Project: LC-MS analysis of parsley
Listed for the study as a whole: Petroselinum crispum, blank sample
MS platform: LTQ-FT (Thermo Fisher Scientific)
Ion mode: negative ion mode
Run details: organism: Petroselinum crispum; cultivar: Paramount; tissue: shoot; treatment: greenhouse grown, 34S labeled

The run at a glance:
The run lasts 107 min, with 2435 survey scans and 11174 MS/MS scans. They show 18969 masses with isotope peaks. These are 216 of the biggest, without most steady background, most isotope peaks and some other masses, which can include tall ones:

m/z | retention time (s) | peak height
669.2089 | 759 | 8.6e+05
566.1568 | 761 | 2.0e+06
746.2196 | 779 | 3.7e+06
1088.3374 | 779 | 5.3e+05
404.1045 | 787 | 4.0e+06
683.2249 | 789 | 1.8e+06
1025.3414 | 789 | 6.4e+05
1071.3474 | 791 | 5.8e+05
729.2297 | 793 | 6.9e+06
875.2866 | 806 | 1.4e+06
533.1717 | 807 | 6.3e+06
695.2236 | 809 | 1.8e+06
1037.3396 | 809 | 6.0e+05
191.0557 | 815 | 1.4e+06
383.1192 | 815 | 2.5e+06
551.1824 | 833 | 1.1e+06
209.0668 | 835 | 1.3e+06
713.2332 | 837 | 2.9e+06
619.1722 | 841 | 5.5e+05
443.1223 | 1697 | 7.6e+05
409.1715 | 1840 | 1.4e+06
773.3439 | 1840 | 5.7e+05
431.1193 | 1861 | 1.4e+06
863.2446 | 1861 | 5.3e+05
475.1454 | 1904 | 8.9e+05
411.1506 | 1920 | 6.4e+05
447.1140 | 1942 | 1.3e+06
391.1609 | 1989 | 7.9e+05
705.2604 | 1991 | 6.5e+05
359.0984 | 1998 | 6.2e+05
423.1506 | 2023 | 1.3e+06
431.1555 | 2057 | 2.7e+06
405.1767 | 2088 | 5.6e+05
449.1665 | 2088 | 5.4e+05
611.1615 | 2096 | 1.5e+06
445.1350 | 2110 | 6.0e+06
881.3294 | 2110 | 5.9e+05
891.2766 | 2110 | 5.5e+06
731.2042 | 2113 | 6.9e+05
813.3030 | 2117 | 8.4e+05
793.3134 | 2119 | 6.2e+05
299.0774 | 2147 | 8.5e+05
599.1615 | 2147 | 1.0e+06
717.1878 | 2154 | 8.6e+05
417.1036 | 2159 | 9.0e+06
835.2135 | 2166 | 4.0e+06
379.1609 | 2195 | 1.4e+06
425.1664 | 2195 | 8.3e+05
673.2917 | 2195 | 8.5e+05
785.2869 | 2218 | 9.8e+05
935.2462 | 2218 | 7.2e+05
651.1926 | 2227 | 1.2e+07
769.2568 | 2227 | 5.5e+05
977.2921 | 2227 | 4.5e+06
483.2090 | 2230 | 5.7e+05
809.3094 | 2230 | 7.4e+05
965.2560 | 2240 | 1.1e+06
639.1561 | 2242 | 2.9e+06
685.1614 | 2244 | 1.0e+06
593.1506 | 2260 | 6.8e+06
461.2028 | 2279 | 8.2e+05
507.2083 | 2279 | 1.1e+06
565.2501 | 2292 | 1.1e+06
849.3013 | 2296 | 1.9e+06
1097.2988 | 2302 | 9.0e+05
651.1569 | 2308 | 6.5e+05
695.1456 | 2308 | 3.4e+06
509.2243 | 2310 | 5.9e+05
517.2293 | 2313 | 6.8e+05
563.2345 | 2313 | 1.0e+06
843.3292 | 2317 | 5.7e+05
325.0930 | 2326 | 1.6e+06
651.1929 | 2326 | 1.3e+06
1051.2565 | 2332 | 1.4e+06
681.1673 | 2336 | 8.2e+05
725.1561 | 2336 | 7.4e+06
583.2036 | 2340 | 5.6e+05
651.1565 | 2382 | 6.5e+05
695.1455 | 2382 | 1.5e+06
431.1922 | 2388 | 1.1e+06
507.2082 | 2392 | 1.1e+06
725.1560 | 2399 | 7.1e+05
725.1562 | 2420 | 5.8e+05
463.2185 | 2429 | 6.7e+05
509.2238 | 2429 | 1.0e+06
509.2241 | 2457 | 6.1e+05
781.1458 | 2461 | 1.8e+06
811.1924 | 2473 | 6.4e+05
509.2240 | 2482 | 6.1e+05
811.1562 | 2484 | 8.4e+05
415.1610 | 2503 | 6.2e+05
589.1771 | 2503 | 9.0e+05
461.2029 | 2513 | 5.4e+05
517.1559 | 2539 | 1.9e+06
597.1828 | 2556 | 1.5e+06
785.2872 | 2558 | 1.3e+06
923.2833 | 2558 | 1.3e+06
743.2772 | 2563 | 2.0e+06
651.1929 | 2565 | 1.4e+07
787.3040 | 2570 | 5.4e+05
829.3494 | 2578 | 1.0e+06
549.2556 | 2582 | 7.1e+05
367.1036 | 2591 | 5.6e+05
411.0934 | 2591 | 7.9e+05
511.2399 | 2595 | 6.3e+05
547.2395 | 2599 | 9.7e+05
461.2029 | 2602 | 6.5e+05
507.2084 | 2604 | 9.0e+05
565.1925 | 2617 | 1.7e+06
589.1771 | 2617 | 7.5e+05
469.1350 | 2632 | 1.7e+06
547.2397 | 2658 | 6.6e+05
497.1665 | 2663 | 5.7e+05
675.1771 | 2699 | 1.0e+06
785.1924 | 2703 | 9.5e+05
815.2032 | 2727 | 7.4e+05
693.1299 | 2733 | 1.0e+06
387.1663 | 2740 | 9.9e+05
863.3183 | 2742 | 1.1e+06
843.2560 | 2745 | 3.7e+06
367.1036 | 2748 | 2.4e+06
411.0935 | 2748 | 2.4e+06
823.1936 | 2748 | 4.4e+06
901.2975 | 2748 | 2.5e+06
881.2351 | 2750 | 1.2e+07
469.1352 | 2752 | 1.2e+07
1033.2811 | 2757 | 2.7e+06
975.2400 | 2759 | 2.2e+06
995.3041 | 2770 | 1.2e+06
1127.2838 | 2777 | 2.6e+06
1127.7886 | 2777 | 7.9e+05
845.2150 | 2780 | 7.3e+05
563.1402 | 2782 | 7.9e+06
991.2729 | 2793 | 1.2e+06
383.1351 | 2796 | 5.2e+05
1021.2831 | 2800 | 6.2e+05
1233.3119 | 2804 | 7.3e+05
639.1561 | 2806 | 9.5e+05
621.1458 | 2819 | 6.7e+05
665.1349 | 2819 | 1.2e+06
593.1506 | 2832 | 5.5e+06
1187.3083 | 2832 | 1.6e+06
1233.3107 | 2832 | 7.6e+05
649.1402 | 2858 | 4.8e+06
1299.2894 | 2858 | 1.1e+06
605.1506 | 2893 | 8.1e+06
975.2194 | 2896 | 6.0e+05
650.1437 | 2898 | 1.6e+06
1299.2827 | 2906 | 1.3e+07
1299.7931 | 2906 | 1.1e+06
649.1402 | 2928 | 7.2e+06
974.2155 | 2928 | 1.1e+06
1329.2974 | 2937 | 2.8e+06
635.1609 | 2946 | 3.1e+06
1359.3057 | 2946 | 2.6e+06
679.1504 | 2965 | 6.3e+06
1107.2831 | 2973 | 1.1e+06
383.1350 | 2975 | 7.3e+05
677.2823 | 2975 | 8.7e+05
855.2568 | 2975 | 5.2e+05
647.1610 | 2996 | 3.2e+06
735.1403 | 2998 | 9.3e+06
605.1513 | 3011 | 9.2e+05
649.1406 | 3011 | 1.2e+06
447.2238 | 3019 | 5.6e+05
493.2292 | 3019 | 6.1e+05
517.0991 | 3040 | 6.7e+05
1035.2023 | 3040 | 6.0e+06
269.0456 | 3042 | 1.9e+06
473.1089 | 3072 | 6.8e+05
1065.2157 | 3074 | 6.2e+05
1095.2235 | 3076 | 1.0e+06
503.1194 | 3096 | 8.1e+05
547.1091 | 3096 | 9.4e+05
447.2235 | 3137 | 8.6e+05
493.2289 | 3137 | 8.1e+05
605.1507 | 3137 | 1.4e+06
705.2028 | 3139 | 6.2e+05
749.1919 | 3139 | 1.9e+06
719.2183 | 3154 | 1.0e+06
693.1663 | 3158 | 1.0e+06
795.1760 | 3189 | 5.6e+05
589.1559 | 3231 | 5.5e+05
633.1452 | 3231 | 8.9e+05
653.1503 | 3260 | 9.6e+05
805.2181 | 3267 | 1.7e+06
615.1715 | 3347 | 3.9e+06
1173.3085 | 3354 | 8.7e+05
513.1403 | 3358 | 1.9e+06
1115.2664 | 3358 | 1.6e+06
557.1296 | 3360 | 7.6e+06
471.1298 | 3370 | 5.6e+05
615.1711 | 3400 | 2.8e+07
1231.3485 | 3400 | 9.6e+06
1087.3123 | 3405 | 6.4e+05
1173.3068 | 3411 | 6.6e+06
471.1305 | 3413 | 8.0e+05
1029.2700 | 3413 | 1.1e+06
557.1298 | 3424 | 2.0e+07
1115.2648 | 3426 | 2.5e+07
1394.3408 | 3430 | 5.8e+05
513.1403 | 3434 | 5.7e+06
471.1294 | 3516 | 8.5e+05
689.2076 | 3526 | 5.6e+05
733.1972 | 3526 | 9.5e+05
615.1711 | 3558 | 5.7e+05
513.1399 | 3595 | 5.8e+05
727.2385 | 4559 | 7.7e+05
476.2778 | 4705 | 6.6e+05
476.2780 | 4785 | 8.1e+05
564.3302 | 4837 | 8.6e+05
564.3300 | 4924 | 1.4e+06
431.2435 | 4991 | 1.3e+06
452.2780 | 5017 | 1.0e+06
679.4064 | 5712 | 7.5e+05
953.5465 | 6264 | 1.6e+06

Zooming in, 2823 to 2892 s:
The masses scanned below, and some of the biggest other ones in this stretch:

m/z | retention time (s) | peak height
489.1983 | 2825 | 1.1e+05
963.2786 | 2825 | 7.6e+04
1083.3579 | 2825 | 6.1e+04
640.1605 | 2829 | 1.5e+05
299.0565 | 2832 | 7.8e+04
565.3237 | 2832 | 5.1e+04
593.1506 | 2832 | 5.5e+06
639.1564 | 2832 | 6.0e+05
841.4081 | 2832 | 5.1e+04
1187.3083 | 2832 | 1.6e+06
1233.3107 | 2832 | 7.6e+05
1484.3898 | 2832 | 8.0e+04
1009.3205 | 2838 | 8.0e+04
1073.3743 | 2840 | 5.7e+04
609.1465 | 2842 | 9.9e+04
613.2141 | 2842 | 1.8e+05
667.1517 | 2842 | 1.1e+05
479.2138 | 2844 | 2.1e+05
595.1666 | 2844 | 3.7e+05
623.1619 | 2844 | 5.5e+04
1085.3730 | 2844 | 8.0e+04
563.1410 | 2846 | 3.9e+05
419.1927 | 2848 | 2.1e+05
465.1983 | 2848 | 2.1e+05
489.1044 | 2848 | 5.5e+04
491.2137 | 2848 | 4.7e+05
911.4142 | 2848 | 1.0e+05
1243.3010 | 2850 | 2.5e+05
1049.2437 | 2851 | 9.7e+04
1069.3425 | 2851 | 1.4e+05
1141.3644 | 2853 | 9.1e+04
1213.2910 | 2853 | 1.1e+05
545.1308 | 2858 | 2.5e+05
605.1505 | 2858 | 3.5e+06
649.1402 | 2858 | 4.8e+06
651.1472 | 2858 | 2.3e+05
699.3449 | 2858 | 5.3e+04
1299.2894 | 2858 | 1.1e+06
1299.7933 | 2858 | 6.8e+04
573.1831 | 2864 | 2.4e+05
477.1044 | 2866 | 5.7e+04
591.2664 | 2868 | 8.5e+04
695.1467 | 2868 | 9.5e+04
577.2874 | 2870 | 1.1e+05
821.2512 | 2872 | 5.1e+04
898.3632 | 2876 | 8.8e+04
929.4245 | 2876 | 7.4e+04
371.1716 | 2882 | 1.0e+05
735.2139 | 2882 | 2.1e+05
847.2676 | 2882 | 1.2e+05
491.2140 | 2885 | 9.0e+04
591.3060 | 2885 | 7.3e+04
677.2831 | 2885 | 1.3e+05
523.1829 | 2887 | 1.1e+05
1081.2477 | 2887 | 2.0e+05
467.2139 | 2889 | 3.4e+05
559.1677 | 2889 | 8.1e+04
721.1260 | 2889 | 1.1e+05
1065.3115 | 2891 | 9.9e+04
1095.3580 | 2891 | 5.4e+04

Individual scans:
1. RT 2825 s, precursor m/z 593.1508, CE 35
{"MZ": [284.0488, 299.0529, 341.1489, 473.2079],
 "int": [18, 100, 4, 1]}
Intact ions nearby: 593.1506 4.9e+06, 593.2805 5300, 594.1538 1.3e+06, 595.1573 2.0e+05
Composition C27H29O15-; not identified further. A better scan would help confirm this.

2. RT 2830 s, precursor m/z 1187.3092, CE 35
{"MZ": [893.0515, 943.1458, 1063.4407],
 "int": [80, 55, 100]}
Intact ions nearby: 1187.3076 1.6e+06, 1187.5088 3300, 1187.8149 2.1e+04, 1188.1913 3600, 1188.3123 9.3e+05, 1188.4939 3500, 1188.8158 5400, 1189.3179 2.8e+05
Tentative composition C54H59O30-. Estimated probability 0.86.
Peak formulas, by exact mass: 893.0515 C35H25O28-; 943.1458 C41H35O26-

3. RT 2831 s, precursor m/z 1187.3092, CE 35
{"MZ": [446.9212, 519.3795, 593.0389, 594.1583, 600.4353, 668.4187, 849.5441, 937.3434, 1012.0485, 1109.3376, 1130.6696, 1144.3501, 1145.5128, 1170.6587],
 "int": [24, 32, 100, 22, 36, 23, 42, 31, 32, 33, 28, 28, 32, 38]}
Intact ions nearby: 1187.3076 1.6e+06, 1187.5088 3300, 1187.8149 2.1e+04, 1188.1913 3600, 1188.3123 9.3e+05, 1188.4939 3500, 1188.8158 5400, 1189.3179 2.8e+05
Tentative composition C54H59O30-. Much of the strong signal is not assigned to this ion.

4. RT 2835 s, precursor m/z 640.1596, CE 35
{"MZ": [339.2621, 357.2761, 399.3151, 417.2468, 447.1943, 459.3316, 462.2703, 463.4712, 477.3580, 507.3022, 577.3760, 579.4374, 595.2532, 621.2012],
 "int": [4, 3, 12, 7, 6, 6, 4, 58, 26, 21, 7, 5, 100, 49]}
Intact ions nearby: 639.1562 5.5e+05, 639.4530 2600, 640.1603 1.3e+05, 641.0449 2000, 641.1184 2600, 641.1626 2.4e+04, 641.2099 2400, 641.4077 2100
Tentative composition C28H31O17-. What was isolated is the M+1 isotope of that ion.

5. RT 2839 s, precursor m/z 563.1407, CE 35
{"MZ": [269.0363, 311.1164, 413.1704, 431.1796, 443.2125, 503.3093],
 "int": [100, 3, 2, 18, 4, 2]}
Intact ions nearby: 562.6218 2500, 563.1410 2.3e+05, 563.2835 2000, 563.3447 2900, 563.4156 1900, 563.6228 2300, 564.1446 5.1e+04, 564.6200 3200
Composition C26H27O14-; not identified further. A better scan would help confirm this. Much of the strong signal is not assigned to this ion.

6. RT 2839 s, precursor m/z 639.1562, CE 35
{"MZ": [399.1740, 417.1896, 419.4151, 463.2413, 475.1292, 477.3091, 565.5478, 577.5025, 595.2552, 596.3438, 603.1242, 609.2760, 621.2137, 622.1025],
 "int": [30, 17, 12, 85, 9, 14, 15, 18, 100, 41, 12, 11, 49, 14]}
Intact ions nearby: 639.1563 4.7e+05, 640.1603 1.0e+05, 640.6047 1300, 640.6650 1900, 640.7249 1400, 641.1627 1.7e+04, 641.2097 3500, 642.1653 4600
Tentative composition C28H31O17-. Much of the strong signal is not assigned to this ion.

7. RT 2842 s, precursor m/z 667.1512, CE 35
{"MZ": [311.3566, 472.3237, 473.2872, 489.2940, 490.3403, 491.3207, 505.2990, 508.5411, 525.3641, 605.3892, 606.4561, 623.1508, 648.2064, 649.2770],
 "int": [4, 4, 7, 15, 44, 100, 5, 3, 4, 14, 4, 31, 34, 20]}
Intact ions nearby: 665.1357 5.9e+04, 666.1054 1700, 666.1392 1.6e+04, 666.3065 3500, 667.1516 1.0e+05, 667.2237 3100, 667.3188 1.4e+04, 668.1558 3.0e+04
Tentative composition C29H31O18-. Much of the strong signal is not assigned to this ion.

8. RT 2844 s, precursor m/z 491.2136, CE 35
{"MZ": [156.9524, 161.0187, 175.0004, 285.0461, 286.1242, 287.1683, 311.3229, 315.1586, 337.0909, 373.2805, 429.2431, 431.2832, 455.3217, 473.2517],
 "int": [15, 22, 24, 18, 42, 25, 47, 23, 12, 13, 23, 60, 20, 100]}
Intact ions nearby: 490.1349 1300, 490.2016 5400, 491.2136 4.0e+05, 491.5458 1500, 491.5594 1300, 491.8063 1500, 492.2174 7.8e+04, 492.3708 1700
Tentative composition C22H35O12-. A better scan would help confirm this. Much of the strong signal is not assigned to this ion.

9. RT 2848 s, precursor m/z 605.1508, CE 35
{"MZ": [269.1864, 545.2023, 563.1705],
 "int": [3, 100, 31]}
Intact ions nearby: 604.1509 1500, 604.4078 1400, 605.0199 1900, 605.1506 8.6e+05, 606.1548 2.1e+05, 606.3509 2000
Composition C28H29O15-; not identified further. A better scan would help confirm this. Much of the strong signal is not assigned to this ion.

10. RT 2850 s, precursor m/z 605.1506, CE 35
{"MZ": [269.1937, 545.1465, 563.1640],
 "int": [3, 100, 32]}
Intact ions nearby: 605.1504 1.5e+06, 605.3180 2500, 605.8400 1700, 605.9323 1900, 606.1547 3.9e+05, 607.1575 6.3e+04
Composition C28H29O15-; not identified further. A better scan would help confirm this.

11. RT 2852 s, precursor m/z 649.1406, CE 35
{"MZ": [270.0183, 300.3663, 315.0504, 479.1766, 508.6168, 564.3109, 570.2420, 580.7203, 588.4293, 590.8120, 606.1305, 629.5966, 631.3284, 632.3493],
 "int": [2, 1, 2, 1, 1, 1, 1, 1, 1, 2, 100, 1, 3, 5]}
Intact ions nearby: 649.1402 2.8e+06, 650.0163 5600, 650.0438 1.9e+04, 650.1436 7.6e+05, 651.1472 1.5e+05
Tentative composition C29H29O17-. A better scan would help confirm this. Much of the strong signal is not assigned to this ion.

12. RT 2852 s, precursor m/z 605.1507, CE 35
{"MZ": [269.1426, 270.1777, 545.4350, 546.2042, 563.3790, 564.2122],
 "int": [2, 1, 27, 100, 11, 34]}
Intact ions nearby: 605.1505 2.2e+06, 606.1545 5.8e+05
Composition C28H29O15-; not identified further. A better scan would help confirm this. Much of the strong signal is not assigned to this ion.

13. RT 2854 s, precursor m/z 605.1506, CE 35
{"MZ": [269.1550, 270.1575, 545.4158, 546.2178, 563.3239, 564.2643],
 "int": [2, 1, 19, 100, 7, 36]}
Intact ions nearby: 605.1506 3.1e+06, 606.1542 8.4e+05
Composition C28H29O15-; not identified further. A better scan would help confirm this. Much of the strong signal is not assigned to this ion.

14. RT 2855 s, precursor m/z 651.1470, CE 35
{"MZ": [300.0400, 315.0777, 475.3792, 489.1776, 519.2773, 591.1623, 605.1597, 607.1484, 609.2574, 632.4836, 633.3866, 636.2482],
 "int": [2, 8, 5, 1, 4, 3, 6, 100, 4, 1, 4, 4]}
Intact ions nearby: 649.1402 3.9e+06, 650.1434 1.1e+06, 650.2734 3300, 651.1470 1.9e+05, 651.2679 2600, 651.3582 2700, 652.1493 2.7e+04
Candidate ion formulas, none certain: C31H27N2O14-, score 0.19; C32H31N2O9S2-, score 0.18.

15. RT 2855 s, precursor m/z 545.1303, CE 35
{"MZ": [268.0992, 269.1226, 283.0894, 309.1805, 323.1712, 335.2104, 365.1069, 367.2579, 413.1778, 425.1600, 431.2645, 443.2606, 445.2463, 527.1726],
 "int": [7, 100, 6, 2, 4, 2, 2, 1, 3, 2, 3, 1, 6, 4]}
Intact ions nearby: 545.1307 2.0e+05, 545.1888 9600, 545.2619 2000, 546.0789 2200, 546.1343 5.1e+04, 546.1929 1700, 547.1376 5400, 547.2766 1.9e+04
Composition C26H25O13-; not identified further. Another ion of the same compound would help confirm this.

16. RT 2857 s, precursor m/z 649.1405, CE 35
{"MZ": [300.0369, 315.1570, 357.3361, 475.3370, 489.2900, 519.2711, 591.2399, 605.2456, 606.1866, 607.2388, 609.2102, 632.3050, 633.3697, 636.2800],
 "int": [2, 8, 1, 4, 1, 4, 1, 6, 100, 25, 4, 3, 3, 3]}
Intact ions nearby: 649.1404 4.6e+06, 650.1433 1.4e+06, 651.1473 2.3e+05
Tentative composition C29H29O17-. A better scan would help confirm this. Much of the strong signal is not assigned to this ion.

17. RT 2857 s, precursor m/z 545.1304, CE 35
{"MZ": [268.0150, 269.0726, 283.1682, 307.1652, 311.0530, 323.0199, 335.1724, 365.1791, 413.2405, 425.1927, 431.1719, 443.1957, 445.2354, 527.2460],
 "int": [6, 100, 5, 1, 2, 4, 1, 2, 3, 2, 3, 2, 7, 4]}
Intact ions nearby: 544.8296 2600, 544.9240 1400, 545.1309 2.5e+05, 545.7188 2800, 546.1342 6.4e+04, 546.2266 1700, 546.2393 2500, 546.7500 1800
Tentative composition C26H25O13-. Another ion of the same compound would help confirm this. Much of the strong signal is not assigned to this ion.

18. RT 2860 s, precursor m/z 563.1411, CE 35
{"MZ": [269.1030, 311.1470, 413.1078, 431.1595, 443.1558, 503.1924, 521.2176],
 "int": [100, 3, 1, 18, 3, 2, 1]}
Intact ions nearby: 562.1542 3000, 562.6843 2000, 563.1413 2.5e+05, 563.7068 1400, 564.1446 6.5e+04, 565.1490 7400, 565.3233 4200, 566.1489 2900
C26H27O14-; most likely C26H28O14 as [M-H]-. No structure assigned. A better scan would help confirm this. Estimated probability 0.91.
Peak formulas, by exact mass: 269.1030 C13H17O6-

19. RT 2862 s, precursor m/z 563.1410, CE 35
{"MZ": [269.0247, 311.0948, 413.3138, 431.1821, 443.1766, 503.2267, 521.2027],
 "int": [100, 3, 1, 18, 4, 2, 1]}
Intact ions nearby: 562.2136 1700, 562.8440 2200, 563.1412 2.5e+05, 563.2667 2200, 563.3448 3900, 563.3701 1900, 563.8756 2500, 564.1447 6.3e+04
C26H27O14-; most likely C26H28O14 as [M-H]-. No structure assigned. A better scan would help confirm this. Estimated probability 0.91.

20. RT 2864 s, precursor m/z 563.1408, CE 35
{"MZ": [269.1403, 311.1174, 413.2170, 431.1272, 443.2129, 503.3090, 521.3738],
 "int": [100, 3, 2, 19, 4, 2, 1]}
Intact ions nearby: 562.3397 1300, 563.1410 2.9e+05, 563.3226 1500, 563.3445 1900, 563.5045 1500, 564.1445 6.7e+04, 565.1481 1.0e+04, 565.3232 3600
C26H27O14-; most likely C26H28O14 as [M-H]-. No structure assigned. A better scan would help confirm this. Estimated probability 0.91.
Peak formulas, by exact mass: 269.1403 C14H21O5-

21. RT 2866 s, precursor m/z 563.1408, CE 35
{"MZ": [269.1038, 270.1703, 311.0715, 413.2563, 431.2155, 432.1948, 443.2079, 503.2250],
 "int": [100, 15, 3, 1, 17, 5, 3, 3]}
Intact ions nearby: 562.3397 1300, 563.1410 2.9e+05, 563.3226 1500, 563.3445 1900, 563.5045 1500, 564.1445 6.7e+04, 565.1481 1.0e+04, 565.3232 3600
C26H27O14-; most likely C26H28O14 as [M-H]-. No structure assigned. A better scan would help confirm this. Estimated probability 0.91.
Peak formulas, by exact mass: 269.1038 C13H17O6-

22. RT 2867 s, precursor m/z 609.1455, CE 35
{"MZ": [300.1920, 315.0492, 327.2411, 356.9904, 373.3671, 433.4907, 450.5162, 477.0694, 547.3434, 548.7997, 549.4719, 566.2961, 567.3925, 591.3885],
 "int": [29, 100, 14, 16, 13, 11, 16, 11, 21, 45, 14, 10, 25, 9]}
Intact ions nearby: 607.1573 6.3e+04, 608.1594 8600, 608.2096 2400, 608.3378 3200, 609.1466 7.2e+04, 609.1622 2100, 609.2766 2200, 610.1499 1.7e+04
Composition C27H29O16-; not identified further. Much of the strong signal is not assigned to this ion.

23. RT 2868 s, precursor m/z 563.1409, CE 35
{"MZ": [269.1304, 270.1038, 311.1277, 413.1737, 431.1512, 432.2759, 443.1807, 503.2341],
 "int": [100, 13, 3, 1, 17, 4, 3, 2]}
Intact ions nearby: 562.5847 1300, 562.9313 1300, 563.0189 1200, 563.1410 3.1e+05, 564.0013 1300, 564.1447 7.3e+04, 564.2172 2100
Composition C26H27O14-; not identified further. A better scan would help confirm this. Much of the strong signal is not assigned to this ion.

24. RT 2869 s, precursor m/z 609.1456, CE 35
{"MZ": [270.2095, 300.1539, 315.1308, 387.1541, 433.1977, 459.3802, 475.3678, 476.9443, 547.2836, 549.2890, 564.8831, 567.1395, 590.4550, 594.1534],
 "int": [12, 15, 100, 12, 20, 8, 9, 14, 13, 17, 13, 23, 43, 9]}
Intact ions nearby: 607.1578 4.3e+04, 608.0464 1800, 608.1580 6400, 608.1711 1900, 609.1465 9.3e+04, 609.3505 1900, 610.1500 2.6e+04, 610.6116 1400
Composition C27H29O16-; not identified further.

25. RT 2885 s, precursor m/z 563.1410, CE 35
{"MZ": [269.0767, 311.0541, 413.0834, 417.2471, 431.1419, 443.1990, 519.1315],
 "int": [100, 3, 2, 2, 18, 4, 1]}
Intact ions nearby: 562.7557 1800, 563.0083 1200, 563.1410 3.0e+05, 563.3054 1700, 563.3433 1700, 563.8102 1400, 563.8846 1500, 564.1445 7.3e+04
Tentative composition C26H27O14-. A better scan would help confirm this. Much of the strong signal is not assigned to this ion.

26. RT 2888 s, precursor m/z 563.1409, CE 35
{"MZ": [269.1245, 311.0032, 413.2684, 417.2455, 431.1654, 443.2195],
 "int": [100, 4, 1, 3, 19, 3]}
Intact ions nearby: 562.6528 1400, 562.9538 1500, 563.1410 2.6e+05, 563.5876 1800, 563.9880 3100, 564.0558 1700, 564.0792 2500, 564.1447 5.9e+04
Tentative composition C26H27O14-. A better scan would help confirm this.

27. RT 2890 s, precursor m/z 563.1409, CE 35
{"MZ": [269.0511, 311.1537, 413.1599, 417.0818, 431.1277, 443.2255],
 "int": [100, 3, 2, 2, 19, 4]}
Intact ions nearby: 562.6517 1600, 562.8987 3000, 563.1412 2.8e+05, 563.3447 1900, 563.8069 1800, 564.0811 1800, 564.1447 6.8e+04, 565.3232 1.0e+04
C26H27O14-; most likely C26H28O14 as [M-H]-. No structure assigned. A better scan would help confirm this. Estimated probability 0.77.
Chance of each structure for C26H28O14 [M-H]-: Apiin, O=c1cc(-c2ccc(O)cc2)oc2cc(OC3OC(CO)C(O)C(O)C3OC3OCC(O)(CO)C3O)cc(O)c12 0.25; O=c1cc(-c2ccc(O)cc2)oc2cc(OC3OC(CO)C(OC4OCC(O)(CO)C4O)C(O)C3O)cc(O)c12 0.03; O=c1cc(-c2ccc(OC3OC(CO)C(OC4OC(CO)C(O)C4O)C(O)C3O)cc2)oc2cc(O)cc(O)c12 0.03; not listed 0.69
Peak formulas, by exact mass: 269.0511 C8H13O10-

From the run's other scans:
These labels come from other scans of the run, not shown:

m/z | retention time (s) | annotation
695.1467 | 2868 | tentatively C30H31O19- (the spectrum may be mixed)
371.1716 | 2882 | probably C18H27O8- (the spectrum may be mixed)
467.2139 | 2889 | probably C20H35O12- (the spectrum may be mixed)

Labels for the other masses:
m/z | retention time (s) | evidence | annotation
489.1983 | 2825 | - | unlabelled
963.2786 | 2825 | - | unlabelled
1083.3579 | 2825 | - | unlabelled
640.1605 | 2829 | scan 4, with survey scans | probably an isotope peak of 639.1564
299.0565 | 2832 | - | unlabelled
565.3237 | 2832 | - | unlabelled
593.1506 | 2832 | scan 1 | probably C27H29O15-
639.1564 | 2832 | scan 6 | tentatively C28H31O17- (the spectrum may be mixed)
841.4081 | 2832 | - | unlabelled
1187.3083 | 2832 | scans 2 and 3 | tentatively C54H59O30-
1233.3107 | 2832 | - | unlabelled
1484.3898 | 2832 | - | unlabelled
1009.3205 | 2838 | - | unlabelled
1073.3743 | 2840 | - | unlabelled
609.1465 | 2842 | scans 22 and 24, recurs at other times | probably C27H29O16- (the spectrum may be mixed) (perhaps background, or a peak's tail)
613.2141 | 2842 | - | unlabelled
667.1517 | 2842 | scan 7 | tentatively C29H31O18- (the spectrum may be mixed)
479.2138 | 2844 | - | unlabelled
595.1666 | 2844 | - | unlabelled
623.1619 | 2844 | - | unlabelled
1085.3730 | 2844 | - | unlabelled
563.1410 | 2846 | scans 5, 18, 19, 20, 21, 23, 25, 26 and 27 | probably C26H28O14 [M-H]-
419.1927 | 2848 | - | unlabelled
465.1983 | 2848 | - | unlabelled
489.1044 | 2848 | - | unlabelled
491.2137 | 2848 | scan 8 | tentatively C22H35O12- (the spectrum may be mixed)
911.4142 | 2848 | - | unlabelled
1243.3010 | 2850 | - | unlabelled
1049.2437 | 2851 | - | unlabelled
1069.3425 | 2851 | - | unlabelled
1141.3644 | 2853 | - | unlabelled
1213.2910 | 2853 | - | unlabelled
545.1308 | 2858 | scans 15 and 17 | probably C26H25O13-
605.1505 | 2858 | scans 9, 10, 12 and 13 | probably C28H29O15- (the spectrum may be mixed)
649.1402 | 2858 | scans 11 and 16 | tentatively C29H29O17- (the spectrum may be mixed)
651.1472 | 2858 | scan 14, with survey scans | probably an isotope peak of 649.1402
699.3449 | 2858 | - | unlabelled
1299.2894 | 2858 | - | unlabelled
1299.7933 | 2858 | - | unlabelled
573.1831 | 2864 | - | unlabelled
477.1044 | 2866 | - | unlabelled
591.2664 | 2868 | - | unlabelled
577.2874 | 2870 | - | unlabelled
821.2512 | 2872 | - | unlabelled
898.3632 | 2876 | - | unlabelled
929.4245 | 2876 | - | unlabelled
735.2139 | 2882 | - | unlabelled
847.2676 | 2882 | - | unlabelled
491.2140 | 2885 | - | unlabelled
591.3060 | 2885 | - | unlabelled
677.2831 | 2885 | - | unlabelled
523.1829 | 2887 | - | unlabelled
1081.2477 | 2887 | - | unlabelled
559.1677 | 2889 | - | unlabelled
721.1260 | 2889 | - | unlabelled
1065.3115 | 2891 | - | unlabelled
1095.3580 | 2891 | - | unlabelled